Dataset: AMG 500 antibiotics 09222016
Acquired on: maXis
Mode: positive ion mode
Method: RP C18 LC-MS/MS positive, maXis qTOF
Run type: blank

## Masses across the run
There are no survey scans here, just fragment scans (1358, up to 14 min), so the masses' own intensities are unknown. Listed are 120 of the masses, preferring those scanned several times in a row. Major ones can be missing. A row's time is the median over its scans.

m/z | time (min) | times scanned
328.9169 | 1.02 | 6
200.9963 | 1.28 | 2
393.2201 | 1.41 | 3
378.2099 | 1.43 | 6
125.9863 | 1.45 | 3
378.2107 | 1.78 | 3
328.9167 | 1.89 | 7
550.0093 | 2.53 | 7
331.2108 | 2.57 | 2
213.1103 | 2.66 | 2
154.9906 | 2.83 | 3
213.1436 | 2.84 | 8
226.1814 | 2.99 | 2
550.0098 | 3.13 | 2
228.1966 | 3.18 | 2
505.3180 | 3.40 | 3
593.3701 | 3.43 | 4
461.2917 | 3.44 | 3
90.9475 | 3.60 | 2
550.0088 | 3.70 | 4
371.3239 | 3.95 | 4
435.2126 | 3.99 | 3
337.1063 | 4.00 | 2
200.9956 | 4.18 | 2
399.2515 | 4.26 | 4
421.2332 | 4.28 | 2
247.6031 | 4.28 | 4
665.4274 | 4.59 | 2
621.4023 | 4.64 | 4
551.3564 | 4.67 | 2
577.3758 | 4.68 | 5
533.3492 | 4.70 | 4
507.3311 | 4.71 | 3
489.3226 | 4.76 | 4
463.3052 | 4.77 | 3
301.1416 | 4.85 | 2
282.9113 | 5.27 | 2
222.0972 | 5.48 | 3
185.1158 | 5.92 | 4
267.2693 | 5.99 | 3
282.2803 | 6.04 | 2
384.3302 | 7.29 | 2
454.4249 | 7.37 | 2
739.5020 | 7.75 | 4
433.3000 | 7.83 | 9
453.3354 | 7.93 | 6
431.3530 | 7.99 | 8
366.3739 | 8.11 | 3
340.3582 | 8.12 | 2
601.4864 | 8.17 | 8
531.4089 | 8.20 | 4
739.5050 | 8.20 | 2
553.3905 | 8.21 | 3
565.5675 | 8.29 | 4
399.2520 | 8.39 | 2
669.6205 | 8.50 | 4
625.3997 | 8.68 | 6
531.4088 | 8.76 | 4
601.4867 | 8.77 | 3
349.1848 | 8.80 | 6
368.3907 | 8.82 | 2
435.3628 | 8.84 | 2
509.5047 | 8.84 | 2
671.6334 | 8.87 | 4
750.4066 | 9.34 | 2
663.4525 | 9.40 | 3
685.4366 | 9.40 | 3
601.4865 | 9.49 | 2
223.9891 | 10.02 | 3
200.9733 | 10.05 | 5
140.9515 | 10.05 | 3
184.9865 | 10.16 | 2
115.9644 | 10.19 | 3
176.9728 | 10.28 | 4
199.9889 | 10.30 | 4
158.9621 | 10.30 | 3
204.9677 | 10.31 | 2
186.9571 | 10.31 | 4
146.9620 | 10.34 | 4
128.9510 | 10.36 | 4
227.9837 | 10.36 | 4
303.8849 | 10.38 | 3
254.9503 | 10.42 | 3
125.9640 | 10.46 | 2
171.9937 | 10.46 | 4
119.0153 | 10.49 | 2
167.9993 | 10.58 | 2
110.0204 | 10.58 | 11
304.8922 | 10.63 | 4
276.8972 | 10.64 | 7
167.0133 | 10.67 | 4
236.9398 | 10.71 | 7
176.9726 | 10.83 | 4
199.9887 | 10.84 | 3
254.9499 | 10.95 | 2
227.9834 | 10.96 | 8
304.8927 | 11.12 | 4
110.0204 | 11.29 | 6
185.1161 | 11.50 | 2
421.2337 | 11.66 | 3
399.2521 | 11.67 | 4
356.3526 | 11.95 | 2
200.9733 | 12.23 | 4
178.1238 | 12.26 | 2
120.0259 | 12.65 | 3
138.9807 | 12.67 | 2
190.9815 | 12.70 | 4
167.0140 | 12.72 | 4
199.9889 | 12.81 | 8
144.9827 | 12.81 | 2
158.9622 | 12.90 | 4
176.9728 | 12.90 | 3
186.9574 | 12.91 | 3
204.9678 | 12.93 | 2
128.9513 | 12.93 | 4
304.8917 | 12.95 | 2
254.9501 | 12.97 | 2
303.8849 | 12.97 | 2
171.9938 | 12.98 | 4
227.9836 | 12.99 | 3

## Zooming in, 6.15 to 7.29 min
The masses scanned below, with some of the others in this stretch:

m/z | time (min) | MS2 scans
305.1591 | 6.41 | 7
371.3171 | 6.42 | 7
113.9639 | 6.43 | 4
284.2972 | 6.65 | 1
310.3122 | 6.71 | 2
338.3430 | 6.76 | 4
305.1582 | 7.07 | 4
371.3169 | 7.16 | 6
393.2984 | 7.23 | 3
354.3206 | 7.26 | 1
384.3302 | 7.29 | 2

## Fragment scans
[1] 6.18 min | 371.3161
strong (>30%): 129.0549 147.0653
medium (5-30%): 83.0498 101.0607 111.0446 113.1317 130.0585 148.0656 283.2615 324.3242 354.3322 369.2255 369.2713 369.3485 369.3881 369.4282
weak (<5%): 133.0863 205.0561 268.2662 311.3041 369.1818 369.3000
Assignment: Tentatively Di(2-ethylhexyl) adipate, CCCCC(CC)COC(=O)CCCCC(=O)OCC(CC)CCCC (C22H42O4, [M+H]+). Confidence 0.68. Likely class: Fatty Acyls.
Peaks: 283.2615 C18H35O2+ (loss of C4H8O2); 147.0653 C6H11O4+; 129.0549 C6H9O3+; 113.1317 C8H17+; 111.0446 C6H7O2+; 83.0498 C5H7O+
Chance of each structure for C22H42O4 [M+H]+: Di(2-ethylhexyl) adipate, CCCCC(CC)COC(=O)CCCCC(=O)OCC(CC)CCCC, p=68%; bis(2,2,4-trimethylpentyl) hexanedioate, CC(C)CC(C)(C)COC(=O)CCCCC(=O)OCC(C)(C)CC(C)C, p=5%; Dioctyl adipate, CCCCCCCCOC(=O)CCCCC(=O)OCCCCCCCC, p=4%; none of these, p=23%

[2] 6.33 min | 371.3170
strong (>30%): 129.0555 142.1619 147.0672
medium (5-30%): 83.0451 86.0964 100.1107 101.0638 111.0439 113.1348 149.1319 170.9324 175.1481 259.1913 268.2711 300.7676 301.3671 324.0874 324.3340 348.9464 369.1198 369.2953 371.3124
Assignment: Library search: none. No formula scored well.

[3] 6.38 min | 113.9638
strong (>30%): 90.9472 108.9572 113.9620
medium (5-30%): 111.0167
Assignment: Likely inorganic or metal-containing ion. Confidence 0.80.

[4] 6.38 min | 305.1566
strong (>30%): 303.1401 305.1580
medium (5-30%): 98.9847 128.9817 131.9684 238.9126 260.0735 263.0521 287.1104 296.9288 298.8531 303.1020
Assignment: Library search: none. Formula candidates: C12H26NaO7+, score 0.10.

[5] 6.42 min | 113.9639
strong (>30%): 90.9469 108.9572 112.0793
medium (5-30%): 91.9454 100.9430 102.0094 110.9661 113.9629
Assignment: Likely inorganic or metal-containing ion. Confidence 0.80.

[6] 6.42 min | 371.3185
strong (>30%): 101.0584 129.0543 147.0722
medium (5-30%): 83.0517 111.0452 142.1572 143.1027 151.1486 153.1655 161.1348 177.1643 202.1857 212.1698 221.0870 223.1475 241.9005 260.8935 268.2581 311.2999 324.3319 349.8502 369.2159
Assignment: Composition C22H43O4+; not identified further. A better scan would help confirm this.

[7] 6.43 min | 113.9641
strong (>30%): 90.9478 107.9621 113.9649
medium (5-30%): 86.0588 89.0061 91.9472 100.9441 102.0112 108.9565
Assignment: Likely inorganic or metal-containing ion. Confidence 0.80.

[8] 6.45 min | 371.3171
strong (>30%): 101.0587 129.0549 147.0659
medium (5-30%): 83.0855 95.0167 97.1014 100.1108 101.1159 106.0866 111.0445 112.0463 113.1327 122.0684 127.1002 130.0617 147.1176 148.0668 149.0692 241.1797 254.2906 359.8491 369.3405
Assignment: Tentatively Di(2-ethylhexyl) adipate, CCCCC(CC)COC(=O)CCCCC(=O)OCC(CC)CCCC (C22H42O4, [M+H]+). Confidence 0.68. Likely class: Fatty Acyls.
Peaks: 241.1797 C14H25O3+ (loss of C8H18O); 147.1176 C11H15+; 147.0659 C6H11O4+; 129.0549 C6H9O3+; 113.1327 C8H17+; 111.0445 C6H7O2+; 101.0587 C5H9O2+; 97.1014 C7H13+; 83.0855 C6H11+
Chance of each structure for C22H42O4 [M+H]+: Di(2-ethylhexyl) adipate, CCCCC(CC)COC(=O)CCCCC(=O)OCC(CC)CCCC, p=68%; bis(2,2,4-trimethylpentyl) hexanedioate, CC(C)CC(C)(C)COC(=O)CCCCC(=O)OCC(C)(C)CC(C)C, p=5%; Dioctyl adipate, CCCCCCCCOC(=O)CCCCC(=O)OCCCCCCCC, p=4%; none of these, p=23%

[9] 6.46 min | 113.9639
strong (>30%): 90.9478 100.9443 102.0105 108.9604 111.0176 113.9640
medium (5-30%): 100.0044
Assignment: Likely inorganic or metal-containing ion. A better scan would help confirm this. Confidence 0.77.

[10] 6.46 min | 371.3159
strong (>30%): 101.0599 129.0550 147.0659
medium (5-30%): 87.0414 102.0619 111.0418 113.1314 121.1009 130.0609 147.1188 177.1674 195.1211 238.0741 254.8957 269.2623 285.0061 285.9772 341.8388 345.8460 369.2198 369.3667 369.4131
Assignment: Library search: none. No formula scored well.

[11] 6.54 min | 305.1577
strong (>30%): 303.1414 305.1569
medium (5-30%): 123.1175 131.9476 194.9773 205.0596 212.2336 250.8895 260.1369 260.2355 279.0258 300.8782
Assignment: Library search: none. No formula scored well. Neutral losses: CH3NO to 260.1369.

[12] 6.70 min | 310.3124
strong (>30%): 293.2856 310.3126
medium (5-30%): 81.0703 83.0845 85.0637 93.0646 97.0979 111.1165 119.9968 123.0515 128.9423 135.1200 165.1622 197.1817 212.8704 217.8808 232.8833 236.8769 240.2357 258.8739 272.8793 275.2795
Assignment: Composition C20H40NO+; not identified further. A better scan would help confirm this.

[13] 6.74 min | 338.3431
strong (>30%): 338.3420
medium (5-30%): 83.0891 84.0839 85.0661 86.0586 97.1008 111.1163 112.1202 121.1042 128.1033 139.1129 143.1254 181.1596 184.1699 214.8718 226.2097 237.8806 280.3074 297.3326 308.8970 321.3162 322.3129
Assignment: Ion formula probably C22H44NO+.

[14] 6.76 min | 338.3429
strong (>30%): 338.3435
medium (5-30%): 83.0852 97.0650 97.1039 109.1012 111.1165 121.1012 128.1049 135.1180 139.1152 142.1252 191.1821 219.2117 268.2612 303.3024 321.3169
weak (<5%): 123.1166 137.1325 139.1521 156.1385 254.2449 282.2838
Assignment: Likely the lipid FA 22:1 amide (C22H43NO, [M+H]+).

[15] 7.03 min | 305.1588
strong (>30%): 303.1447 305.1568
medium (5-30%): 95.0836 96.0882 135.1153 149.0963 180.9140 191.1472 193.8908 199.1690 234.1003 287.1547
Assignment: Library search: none. Formula candidates: C14H25O7+, score 0.10.

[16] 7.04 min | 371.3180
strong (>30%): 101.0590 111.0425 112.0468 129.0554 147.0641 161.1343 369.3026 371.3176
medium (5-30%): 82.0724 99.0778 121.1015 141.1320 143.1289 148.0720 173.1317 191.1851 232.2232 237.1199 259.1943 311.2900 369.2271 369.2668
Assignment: Composition C22H43O4+; not identified further. A better scan would help confirm this.

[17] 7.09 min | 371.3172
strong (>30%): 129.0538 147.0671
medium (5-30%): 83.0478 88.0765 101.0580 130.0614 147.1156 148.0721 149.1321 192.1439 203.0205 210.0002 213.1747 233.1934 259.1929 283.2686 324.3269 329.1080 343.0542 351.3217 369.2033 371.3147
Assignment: Ion formula probably C22H43O4+.

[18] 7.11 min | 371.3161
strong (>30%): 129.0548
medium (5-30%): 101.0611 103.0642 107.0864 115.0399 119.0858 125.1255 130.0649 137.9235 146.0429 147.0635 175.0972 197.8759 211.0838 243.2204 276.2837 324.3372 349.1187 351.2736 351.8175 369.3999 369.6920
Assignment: Ion formula probably C22H43O4+.

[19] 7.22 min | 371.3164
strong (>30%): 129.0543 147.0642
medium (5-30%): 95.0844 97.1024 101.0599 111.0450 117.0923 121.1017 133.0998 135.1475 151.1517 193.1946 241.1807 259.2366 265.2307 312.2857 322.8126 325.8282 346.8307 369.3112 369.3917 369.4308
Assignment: Composition C22H43O4+; not identified further. Confidence 0.99.
Peaks: 241.1807 C14H25O3+ (loss of C8H18O); 193.1946 C14H25+ (loss of C8H18O4); 147.0642 C6H11O4+; 129.0543 C6H9O3+; 121.1017 C9H13+; 111.0450 C6H7O2+; 101.0599 C5H9O2+; 95.0844 C7H11+

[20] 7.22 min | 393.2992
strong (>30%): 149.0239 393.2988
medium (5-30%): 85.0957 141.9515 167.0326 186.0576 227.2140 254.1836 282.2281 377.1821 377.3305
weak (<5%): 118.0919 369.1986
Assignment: Ion formula probably C22H42NaO4+. A better scan would help confirm this.

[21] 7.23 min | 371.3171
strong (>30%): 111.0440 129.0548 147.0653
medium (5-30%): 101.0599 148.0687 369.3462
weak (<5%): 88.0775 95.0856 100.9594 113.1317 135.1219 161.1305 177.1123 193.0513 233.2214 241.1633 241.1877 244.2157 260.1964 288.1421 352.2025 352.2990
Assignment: [M+H]+ of C22H42O4, probably Di(2-ethylhexyl) adipate, CCCCC(CC)COC(=O)CCCCC(=O)OCC(CC)CCCC. Confidence 0.82. Likely class: Fatty Acyls.
Peaks: 147.0653 C6H11O4+; 129.0548 C6H9O3+; 113.1317 C8H17+ (*CC(CC)CCCC); 111.0440 C6H7O2+; 101.0599 C5H9O2+
Chance of each structure for C22H42O4 [M+H]+: Di(2-ethylhexyl) adipate, CCCCC(CC)COC(=O)CCCCC(=O)OCC(CC)CCCC, p=82%; none of these, p=18%

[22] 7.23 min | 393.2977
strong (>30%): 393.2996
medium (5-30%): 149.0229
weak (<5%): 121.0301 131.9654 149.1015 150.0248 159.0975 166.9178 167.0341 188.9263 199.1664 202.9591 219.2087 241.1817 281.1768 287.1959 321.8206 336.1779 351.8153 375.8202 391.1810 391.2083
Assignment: Ion formula probably C22H42NaO4+. A better scan would help confirm this.

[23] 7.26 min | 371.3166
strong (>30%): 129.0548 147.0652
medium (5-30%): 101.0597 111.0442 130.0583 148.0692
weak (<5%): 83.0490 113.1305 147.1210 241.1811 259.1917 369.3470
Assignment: Formula C22H42O4, ion [M+H]+. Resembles Di(2-ethylhexyl) adipate (CCCCC(CC)COC(=O)CCCCC(=O)OCC(CC)CCCC) but not peak for peak; possibly an isomer. Compound class: Fatty Acyls.
Peaks: 259.1917 C14H27O4+ (loss of C8H16); 241.1811 C14H25O3+ (loss of C8H18O); 147.0652 C6H11O4+; 129.0548 C6H9O3+; 111.0442 C6H7O2+; 101.0597 C5H9O2+

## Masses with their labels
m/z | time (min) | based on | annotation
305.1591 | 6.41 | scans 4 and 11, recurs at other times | unknown (perhaps background, or a peak's tail)
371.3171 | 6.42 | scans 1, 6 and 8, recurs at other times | tentatively Di(2-ethylhexyl) adipate, C22H42O4 [M+H]+, usually a lab contaminant (perhaps background, or a peak's tail)
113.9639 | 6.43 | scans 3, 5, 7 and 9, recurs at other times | probably an inorganic or metal-containing ion (perhaps background, or a peak's tail)
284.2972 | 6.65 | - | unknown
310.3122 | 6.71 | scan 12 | probably C20H40NO+
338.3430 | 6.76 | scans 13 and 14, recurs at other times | likely FA 22:1 amide, C22H43NO [M+H]+, usually a lab contaminant (perhaps background, or a peak's tail)
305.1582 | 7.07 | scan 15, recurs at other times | unknown (perhaps background, or a peak's tail)
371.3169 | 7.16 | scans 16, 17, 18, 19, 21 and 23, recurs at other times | likely Di(2-ethylhexyl) adipate, C22H42O4 [M+H]+, usually a lab contaminant (perhaps background, or a peak's tail)
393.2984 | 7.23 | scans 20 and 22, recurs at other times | tentatively C22H42NaO4+ (perhaps background, or a peak's tail)
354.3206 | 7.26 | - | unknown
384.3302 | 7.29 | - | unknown